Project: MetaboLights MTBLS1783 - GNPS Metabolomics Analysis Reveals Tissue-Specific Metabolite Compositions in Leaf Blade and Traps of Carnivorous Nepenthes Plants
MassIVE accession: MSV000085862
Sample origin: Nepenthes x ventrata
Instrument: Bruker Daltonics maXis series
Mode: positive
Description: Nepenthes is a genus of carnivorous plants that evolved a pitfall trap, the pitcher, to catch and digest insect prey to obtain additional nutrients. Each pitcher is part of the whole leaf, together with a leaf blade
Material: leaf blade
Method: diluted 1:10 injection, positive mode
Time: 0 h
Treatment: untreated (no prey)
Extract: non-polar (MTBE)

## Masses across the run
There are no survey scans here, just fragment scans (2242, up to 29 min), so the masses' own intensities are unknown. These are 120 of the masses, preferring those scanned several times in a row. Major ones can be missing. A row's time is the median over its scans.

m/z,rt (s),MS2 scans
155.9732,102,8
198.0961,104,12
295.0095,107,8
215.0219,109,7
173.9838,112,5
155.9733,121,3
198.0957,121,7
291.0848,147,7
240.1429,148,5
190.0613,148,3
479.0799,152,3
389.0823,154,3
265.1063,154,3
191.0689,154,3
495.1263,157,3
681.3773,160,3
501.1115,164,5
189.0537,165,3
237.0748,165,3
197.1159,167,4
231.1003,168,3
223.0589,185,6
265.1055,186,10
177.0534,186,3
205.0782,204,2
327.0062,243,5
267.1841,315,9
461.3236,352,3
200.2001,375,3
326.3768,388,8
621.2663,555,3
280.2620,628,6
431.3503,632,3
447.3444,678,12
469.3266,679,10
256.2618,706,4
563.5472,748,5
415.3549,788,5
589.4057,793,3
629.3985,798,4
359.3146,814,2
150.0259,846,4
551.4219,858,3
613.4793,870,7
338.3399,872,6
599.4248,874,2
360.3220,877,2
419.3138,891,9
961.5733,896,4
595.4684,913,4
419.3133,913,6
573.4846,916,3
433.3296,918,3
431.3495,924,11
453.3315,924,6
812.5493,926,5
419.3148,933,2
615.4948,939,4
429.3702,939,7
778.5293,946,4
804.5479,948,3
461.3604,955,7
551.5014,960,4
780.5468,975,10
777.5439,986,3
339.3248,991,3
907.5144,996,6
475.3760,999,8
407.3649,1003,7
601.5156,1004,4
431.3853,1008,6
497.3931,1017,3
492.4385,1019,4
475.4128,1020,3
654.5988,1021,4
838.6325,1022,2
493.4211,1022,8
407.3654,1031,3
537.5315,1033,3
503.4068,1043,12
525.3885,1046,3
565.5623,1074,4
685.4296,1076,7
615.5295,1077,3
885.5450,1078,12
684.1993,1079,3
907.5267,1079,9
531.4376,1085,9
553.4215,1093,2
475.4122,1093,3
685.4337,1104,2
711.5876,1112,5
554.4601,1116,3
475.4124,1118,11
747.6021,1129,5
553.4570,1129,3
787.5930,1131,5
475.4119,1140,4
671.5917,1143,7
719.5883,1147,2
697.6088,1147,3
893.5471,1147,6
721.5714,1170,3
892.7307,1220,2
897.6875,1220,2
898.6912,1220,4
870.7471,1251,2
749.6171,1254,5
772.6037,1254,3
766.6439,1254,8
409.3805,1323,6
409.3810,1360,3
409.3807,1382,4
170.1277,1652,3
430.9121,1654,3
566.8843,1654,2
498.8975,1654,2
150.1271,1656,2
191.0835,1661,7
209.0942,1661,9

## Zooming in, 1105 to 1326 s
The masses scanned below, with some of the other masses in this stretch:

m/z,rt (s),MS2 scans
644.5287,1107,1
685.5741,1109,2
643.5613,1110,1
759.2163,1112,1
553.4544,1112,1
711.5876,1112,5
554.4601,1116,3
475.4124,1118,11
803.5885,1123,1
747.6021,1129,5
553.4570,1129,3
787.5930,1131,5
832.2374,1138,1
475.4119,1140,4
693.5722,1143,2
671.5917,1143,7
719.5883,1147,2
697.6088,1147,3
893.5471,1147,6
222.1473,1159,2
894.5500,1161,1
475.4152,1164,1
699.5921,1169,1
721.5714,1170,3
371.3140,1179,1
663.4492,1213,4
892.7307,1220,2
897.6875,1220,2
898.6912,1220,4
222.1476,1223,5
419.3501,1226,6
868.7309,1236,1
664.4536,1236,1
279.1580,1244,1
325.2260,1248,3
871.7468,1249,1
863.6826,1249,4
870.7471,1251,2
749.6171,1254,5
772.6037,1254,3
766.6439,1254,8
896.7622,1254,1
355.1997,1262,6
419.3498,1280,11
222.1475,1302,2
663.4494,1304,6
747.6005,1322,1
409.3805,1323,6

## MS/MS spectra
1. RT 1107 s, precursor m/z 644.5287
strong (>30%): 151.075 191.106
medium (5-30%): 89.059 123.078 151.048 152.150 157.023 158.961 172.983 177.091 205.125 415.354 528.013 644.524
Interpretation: By mass alone: 89.059 C4H9O2+. Formula: undetermined. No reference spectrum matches.

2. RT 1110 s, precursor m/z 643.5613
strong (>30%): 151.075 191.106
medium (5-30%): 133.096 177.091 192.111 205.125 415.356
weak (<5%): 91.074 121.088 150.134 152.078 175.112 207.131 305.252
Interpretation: The ion is C42H75O4+. Estimated probability 0.92.
Annotated peaks:
- 151.075: C9H11O2+
- 175.112: C12H15O+
- 177.091: C11H13O2+
- 191.106: C12H15O2+
- 415.356: C28H47O2+

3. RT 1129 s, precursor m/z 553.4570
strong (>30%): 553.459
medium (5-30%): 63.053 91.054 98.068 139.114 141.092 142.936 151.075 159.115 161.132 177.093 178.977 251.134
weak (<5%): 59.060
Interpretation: The ion is C35H62NaO3+. Another ion of the same compound would help confirm this.

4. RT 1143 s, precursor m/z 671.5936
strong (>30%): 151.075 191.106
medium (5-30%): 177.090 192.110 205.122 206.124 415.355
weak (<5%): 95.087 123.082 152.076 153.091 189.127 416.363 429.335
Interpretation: Tentative composition C44H79O4+. Estimated probability 0.72.
Annotated peaks:
- 151.075: C9H11O2+
- 177.090: C11H13O2+
- 191.106: C12H15O2+
- 205.122: C13H17O2+
- 415.355: C28H47O2+

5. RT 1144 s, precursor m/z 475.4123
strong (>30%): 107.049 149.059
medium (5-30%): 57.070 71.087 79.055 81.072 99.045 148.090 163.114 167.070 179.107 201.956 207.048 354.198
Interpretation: Likely formula C31H54O3 ([M+H]+, ion C31H55O3+). Estimated probability 0.95. Class: Fatty Acyls.
Possible structures for C31H54O3 [M+H]+ (probability):
- octadecyl 3-(3-tert-butyl-4-hydroxyphenyl)propanoate, CCCCCCCCCCCCCCCCCCOC(=O)CCc1ccc(O)c(C(C)(C)C)c1, p=0.62
- tetradecyl 3-(3,5-ditert-butyl-4-hydroxyphenyl)propanoate, CCCCCCCCCCCCCCOC(=O)CCc1cc(C(C)(C)C)c(O)c(C(C)(C)C)c1, p=0.04
- something else, p=0.34
Annotated peaks:
- 57.070: C4H9+
- 79.055: C6H7+
- 107.049: C7H7O+
- 149.059: C9H9O2+
- 167.070: C9H11O3+
- 179.107: C11H15O2+

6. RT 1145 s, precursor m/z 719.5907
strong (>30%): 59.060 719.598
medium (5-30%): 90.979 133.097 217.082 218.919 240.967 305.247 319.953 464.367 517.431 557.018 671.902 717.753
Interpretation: Tentative composition C46H80NaO4+. Another ion of the same compound would help confirm this. Some main peaks are unassigned, so the spectrum may be mixed.

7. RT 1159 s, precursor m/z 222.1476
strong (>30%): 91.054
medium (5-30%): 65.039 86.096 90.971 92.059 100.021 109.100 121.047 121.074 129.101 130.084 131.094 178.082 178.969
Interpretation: The ion is C13H20NO2+. Estimated probability 0.98.
Annotated peaks:
- 65.039: C5H5+
- 86.096: C5H12N+
- 91.054: C7H7+

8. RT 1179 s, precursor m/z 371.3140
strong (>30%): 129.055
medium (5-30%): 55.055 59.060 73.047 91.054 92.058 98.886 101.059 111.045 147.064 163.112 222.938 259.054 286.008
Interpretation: The ion is C22H43O4+. Estimated probability 0.97.
Annotated peaks:
- 55.055: C4H7+
- 91.054: C7H7+
- 101.059: C5H9O2+
- 129.055: C6H9O3+
- 147.064: C6H11O4+
- 163.112: C11H15O+

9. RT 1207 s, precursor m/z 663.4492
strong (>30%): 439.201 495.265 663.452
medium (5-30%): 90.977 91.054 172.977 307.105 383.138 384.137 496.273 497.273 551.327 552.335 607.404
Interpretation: The ion is C42H64O4P+. Estimated probability 0.99. Class: Organic phosphoric acids and derivatives.
Possible structures for C42H63O4P [M+H]+ (probability):
- Tris(2,4-di-tert-butylphenyl)phosphate, CC(C)(C)c1ccc(OP(=O)(Oc2ccc(C(C)(C)C)cc2C(C)(C)C)Oc2ccc(C(C)(C)C)cc2C(C)(C)C)c(C(C)(C)C)c1, p=0.19
- tris(2,6-ditert-butylphenyl) phosphate, CC(C)(C)c1cccc(C(C)(C)C)c1OP(=O)(Oc1c(C(C)(C)C)cccc1C(C)(C)C)Oc1c(C(C)(C)C)cccc1C(C)(C)C, p=0.05
- tris(2,3-ditert-butylphenyl) phosphate, CC(C)(C)c1cccc(OP(=O)(Oc2cccc(C(C)(C)C)c2C(C)(C)C)Oc2cccc(C(C)(C)C)c2C(C)(C)C)c1C(C)(C)C, p=0.04
- something else, p=0.72
Annotated peaks:
- 91.054: C7H7+
- 439.201: C26H32O4P+
- 495.265: C30H40O4P+
- 496.273: C30H41O4P+•
- 551.327: C34H48O4P+
- 552.335: C34H49O4P+•
- 663.452: C42H64O4P+ (precursor)

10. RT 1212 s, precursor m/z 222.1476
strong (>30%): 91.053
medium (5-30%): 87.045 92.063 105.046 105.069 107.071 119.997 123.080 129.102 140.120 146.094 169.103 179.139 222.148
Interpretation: The ion is C13H20NO2+. Estimated probability 0.97.
Annotated peaks:
- 87.045: C4H7O2+
- 91.053: C7H7+
- 105.069: C8H9+
- 123.080: C8H11O+
- 222.148: C13H20NO2+ (precursor)

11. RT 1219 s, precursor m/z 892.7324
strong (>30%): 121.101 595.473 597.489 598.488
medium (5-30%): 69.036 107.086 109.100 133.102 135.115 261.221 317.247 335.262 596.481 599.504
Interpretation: [M+NH4]+ of TG 54:8, C57H94O6 (rule-based lipid annotation).
Annotated peaks:
- 107.086: C8H11+
- 121.101: C9H13+
- 133.102: C10H13+
- 261.221: C18H29O+
- 317.247: C21H33O2+
- 335.262: C24H33N+•
- 595.473: C39H63O4+
- 596.481: C39H64O4+•
- 597.489: C39H65O4+
- 599.504: C39H67O4+

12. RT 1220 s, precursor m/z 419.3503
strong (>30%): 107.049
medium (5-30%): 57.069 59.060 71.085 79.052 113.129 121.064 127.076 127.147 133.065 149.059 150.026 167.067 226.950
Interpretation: Likely formula C27H46O3 ([M+H]+, ion C27H47O3+). Estimated probability 0.94. Class: Fatty Acyls.
Possible structures for C27H46O3 [M+H]+ (probability):
- octadecyl 3-(4-hydroxyphenyl)propanoate, CCCCCCCCCCCCCCCCCCOC(=O)CCc1ccc(O)cc1, p=0.16
- something else, p=0.84
Annotated peaks:
- 57.069: C4H9+
- 71.085: C5H11+
- 107.049: C7H7O+
- 127.076: C7H11O2+
- 127.147: C9H19+
- 133.065: C9H9O+
- 149.059: C9H9O2+

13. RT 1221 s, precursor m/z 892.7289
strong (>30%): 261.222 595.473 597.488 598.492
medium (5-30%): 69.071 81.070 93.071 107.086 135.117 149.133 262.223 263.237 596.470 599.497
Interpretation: [M+NH4]+ of TG 54:8, C57H94O6 (rule-based lipid annotation).
Annotated peaks:
- 81.070: C6H9+
- 107.086: C8H11+
- 135.117: C10H15+
- 149.133: C11H17+
- 261.222: C18H29O+
- 263.237: C18H31O+
- 595.473: C39H63O4+
- 597.488: C39H65O4+
- 598.492: C39H66O4+•

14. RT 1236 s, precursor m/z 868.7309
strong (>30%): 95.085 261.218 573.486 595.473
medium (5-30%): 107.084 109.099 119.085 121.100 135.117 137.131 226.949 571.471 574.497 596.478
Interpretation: Level 3: TG 52:6 | C55H94O6 | [M+NH4]+.
Annotated peaks:
- 95.085: C7H11+
- 119.085: C9H11+
- 121.100: C9H13+
- 135.117: C10H15+
- 137.131: C10H17+
- 571.471: C37H63O4+
- 573.486: C37H65O4+
- 574.497: C37H66O4+•
- 595.473: C39H63O4+

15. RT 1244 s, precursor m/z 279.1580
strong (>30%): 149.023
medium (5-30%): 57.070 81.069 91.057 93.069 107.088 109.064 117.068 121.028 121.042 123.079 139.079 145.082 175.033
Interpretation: Likely formula C16H22O4 ([M+H]+, ion C16H23O4+). Estimated probability 0.90. Class: Benzene and substituted derivatives.
Possible structures for C16H22O4 [M+H]+ (probability):
- Dibutyl phthalate, CCCCOC(=O)c1ccccc1C(=O)OCCCC, p=0.26
- Diisobutyl phthalate, CC(C)COC(=O)c1ccccc1C(=O)OCC(C)C, p=0.07
- something else, p=0.67
Annotated peaks:
- 57.070: C4H9+
- 93.069: C7H9+
- 121.028: C7H5O2+
- 149.023: C8H5O3+

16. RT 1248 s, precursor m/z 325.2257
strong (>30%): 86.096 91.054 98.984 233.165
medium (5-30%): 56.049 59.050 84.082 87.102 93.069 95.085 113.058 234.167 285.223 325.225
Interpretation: Denatonium, CC[N+](CC)(CC(=O)Nc1c(C)cccc1C)Cc1ccccc1 or a close isomer (C21H29N2O, [M]+). Estimated probability 0.91. Class: Carboxylic acids and derivatives.
Possible structures for C21H29N2O [M]+ (probability):
- Denatonium, CC[N+](CC)(CC(=O)Nc1c(C)cccc1C)Cc1ccccc1, p=0.43
- something else, p=0.57
Annotated peaks:
- 56.049: C3H6N+
- 59.050: C3H7O+
- 86.096: C5H12N+
- 91.054: C7H7+
- 95.085: C7H11+
- 233.165: C14H21N2O+
- 325.225: C21H29N2O+ (precursor)

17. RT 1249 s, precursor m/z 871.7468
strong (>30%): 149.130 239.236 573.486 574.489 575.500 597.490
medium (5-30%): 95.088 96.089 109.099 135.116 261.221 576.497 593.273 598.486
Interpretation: Tentative composition C54H99N2O6+. Estimated probability 0.59.
Annotated peaks:
- 239.236: C16H31O+
- 261.221: C18H29O+
- 575.500: C32H67N2O6+
- 576.497: C36H66NO4+
- 597.490: C39H65O4+

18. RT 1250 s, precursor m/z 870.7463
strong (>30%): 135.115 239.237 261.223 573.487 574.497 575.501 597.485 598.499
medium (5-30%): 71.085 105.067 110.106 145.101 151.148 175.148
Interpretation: Lipid: TG 52:5 (C55H96O6, [M+NH4]+). Sum composition; the individual chains are not resolved.
Annotated peaks:
- 71.085: C5H11+
- 145.101: C11H13+
- 151.148: C11H19+
- 175.148: C13H19+
- 239.237: C16H31O+
- 573.487: C37H65O4+
- 574.497: C37H66O4+•
- 575.501: C37H67O4+
- 597.485: C39H65O4+

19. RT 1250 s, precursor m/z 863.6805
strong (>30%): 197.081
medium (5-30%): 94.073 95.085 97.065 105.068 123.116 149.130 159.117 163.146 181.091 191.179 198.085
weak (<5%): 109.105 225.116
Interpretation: By mass alone: 159.117 C12H15+, 123.116 C9H15+, 97.065 C6H9O+, 95.085 C7H11+. Formula: undetermined. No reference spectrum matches.

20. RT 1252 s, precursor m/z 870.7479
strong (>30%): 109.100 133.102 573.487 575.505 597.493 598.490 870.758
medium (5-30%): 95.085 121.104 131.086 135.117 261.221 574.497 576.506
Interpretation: Likely formula C55H96O6 ([M+NH4]+, ion C55H100NO6+). Estimated probability 0.99. Class: Glycerolipids.
Annotated peaks:
- 95.085: C7H11+
- 131.086: C10H11+
- 133.102: C10H13+
- 135.117: C10H15+
- 261.221: C18H29O+
- 573.487: C37H65O4+
- 574.497: C37H66O4+•
- 575.505: C37H67O4+
- 870.758: C55H100NO6+ (precursor)

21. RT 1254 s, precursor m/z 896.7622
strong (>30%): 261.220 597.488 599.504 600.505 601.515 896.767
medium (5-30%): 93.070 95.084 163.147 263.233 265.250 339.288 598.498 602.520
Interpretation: Lipid: TG 54:6 (C57H98O6, [M+NH4]+).
Annotated peaks:
- 93.070: C7H9+
- 163.147: C12H19+
- 261.220: C18H29O+
- 339.288: C21H39O3+
- 597.488: C39H65O4+
- 599.504: C39H67O4+
- 896.767: C57H102NO6+ (precursor)

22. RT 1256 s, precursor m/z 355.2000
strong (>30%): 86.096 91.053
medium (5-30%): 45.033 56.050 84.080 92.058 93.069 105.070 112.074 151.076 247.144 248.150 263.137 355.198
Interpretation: The ion is C21H27N2O3+. Estimated probability 0.92.
Annotated peaks:
- 45.033: C2H5O+
- 56.050: C3H6N+
- 84.080: C5H10N+
- 86.096: C5H12N+
- 91.053: C7H7+
- 93.069: C7H9+
- 105.070: C8H9+
- 247.144: C14H19N2O2+
- 355.198: C21H27N2O3+ (precursor)

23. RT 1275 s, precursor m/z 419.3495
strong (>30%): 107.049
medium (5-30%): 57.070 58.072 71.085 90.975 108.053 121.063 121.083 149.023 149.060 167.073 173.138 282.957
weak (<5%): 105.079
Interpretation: Likely formula C27H46O3 ([M+H]+, ion C27H47O3+). Estimated probability 0.96. Class: Fatty Acyls.
Possible structures for C27H46O3 [M+H]+ (probability):
- octadecyl 3-(4-hydroxyphenyl)propanoate, CCCCCCCCCCCCCCCCCCOC(=O)CCc1ccc(O)cc1, p=0.16
- something else, p=0.84
Annotated peaks:
- 57.070: C4H9+
- 71.085: C5H11+
- 107.049: C7H7O+
- 149.060: C9H9O2+

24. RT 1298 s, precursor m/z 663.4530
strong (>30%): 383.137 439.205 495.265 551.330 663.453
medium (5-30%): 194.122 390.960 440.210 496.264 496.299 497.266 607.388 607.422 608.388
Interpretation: Tentative: Tris(2,4-di-tert-butylphenyl)phosphate (C42H63O4P, [M+H]+), CC(C)(C)c1ccc(OP(=O)(Oc2ccc(C(C)(C)C)cc2C(C)(C)C)Oc2ccc(C(C)(C)C)cc2C(C)(C)C)c(C(C)(C)C)c1, or a close isomer. (Organic acids and derivatives / Organic phosphoric acids and derivatives).
Annotated peaks:
- 439.205: C26H32O4P+
- 495.265: C30H40O4P+
- 551.330: C34H48O4P+
- 607.388: C38H56O4P+
- 663.453: C42H64O4P+ (precursor)

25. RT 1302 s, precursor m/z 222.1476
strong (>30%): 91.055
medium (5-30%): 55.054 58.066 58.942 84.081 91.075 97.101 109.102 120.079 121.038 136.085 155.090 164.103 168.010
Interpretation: The ion is C13H20NO2+. Estimated probability 0.97.
Annotated peaks:
- 55.054: C4H7+
- 58.066: C3H8N+
- 84.081: C5H10N+
- 91.055: C7H7+
- 91.075: C4H11O2+
- 97.101: C7H13+

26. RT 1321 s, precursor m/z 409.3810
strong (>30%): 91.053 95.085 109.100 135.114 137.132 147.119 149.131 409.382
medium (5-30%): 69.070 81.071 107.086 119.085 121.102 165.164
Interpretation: The ion is C30H49+. Estimated probability 0.99.
Annotated peaks:
- 69.070: C5H9+
- 95.085: C7H11+
- 107.086: C8H11+
- 109.100: C8H13+
- 119.085: C9H11+
- 121.102: C9H13+
- 137.132: C10H17+
- 165.164: C12H21+
- 409.382: C30H49+ (precursor)

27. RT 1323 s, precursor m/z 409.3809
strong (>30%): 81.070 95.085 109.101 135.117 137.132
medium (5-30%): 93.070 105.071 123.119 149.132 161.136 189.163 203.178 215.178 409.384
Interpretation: The ion is C30H49+. Estimated probability 1.00.
Annotated peaks:
- 81.070: C6H9+
- 93.070: C7H9+
- 95.085: C7H11+
- 105.071: C8H9+
- 109.101: C8H13+
- 135.117: C10H15+
- 137.132: C10H17+
- 149.132: C11H17+
- 189.163: C14H21+
- 409.384: C30H49+ (precursor)

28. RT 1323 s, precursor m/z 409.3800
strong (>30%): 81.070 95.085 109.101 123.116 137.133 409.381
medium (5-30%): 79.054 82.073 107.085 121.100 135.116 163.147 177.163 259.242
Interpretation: The ion is C30H49+. Estimated probability 0.99.
Annotated peaks:
- 79.054: C6H7+
- 81.070: C6H9+
- 95.085: C7H11+
- 107.085: C8H11+
- 109.101: C8H13+
- 121.100: C9H13+
- 123.116: C9H15+
- 135.116: C10H15+
- 137.133: C10H17+
- 163.147: C12H19+
- 177.163: C13H21+
- 259.242: C19H31+
- 409.381: C30H49+ (precursor)

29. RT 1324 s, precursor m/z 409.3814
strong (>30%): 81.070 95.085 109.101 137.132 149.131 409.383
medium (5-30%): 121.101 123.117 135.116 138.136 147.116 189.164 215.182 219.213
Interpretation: The ion is C30H49+. Estimated probability 1.00.
Annotated peaks:
- 81.070: C6H9+
- 95.085: C7H11+
- 109.101: C8H13+
- 121.101: C9H13+
- 123.117: C9H15+
- 135.116: C10H15+
- 137.132: C10H17+
- 189.164: C14H21+
- 409.383: C30H49+ (precursor)

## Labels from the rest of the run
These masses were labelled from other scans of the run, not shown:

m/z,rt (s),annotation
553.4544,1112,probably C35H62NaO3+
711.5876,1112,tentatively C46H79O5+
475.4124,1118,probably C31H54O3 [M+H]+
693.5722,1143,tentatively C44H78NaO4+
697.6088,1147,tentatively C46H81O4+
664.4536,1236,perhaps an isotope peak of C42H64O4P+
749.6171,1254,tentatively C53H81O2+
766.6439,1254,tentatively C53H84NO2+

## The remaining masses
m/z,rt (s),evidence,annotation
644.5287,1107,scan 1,unknown
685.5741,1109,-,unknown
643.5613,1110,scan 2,C42H75O4+
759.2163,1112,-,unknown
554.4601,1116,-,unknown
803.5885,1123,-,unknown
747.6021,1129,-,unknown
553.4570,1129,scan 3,probably C35H62NaO3+
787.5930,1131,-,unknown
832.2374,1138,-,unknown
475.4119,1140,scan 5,probably C31H54O3 [M+H]+
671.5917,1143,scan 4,tentatively C44H79O4+
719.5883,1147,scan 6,tentatively C46H80NaO4+ (the spectrum may be mixed)
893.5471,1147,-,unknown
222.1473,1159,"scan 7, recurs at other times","C13H20NO2+ (perhaps background, or a peak's tail)"
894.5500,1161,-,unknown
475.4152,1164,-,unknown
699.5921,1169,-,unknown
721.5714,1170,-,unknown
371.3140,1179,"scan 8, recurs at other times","C22H43O4+ (perhaps background, or a peak's tail)"
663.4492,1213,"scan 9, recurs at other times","C42H64O4P+ (perhaps background, or a peak's tail)"
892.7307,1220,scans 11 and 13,"TG 54:8, C57H94O6 [M+NH4]+"
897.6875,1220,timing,probably [M+Na]+ of the molecule that gives 892.7307 (TG 54:8)
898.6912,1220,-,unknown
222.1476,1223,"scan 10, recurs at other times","C13H20NO2+ (perhaps background, or a peak's tail)"
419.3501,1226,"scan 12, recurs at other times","probably C27H46O3 [M+H]+ (perhaps background, or a peak's tail)"
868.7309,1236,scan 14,"TG 52:6, C55H94O6 [M+NH4]+"
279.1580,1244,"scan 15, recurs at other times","probably C16H22O4 [M+H]+ (perhaps background, or a peak's tail)"
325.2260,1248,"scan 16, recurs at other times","Denatonium or an isomer, C21H29N2O [M]+, usually a lab contaminant (perhaps background, or a peak's tail)"
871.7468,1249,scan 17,tentatively C54H99N2O6+
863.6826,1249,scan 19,unknown
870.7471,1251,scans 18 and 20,"TG 52:5, C55H96O6 [M+NH4]+"
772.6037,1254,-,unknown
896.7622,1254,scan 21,"TG 54:6, C57H98O6 [M+NH4]+"
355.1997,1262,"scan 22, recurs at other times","C21H27N2O3+ (perhaps background, or a peak's tail)"
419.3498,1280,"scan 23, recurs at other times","probably C27H46O3 [M+H]+ (perhaps background, or a peak's tail)"
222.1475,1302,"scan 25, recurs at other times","C13H20NO2+ (perhaps background, or a peak's tail)"
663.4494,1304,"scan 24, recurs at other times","tentatively Tris(2,4-di-tert-butylphenyl)phosphate or an isomer, C42H63O4P [M+H]+, usually a lab contaminant (perhaps background, or a peak's tail)"
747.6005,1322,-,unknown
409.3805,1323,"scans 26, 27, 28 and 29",C30H49+

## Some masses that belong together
- At 1220 s, 2 masses probably come from one molecule, TG 54:8 (C57H94O6): 892.7307 [M+NH4]+ and 897.6875 [M+Na]+.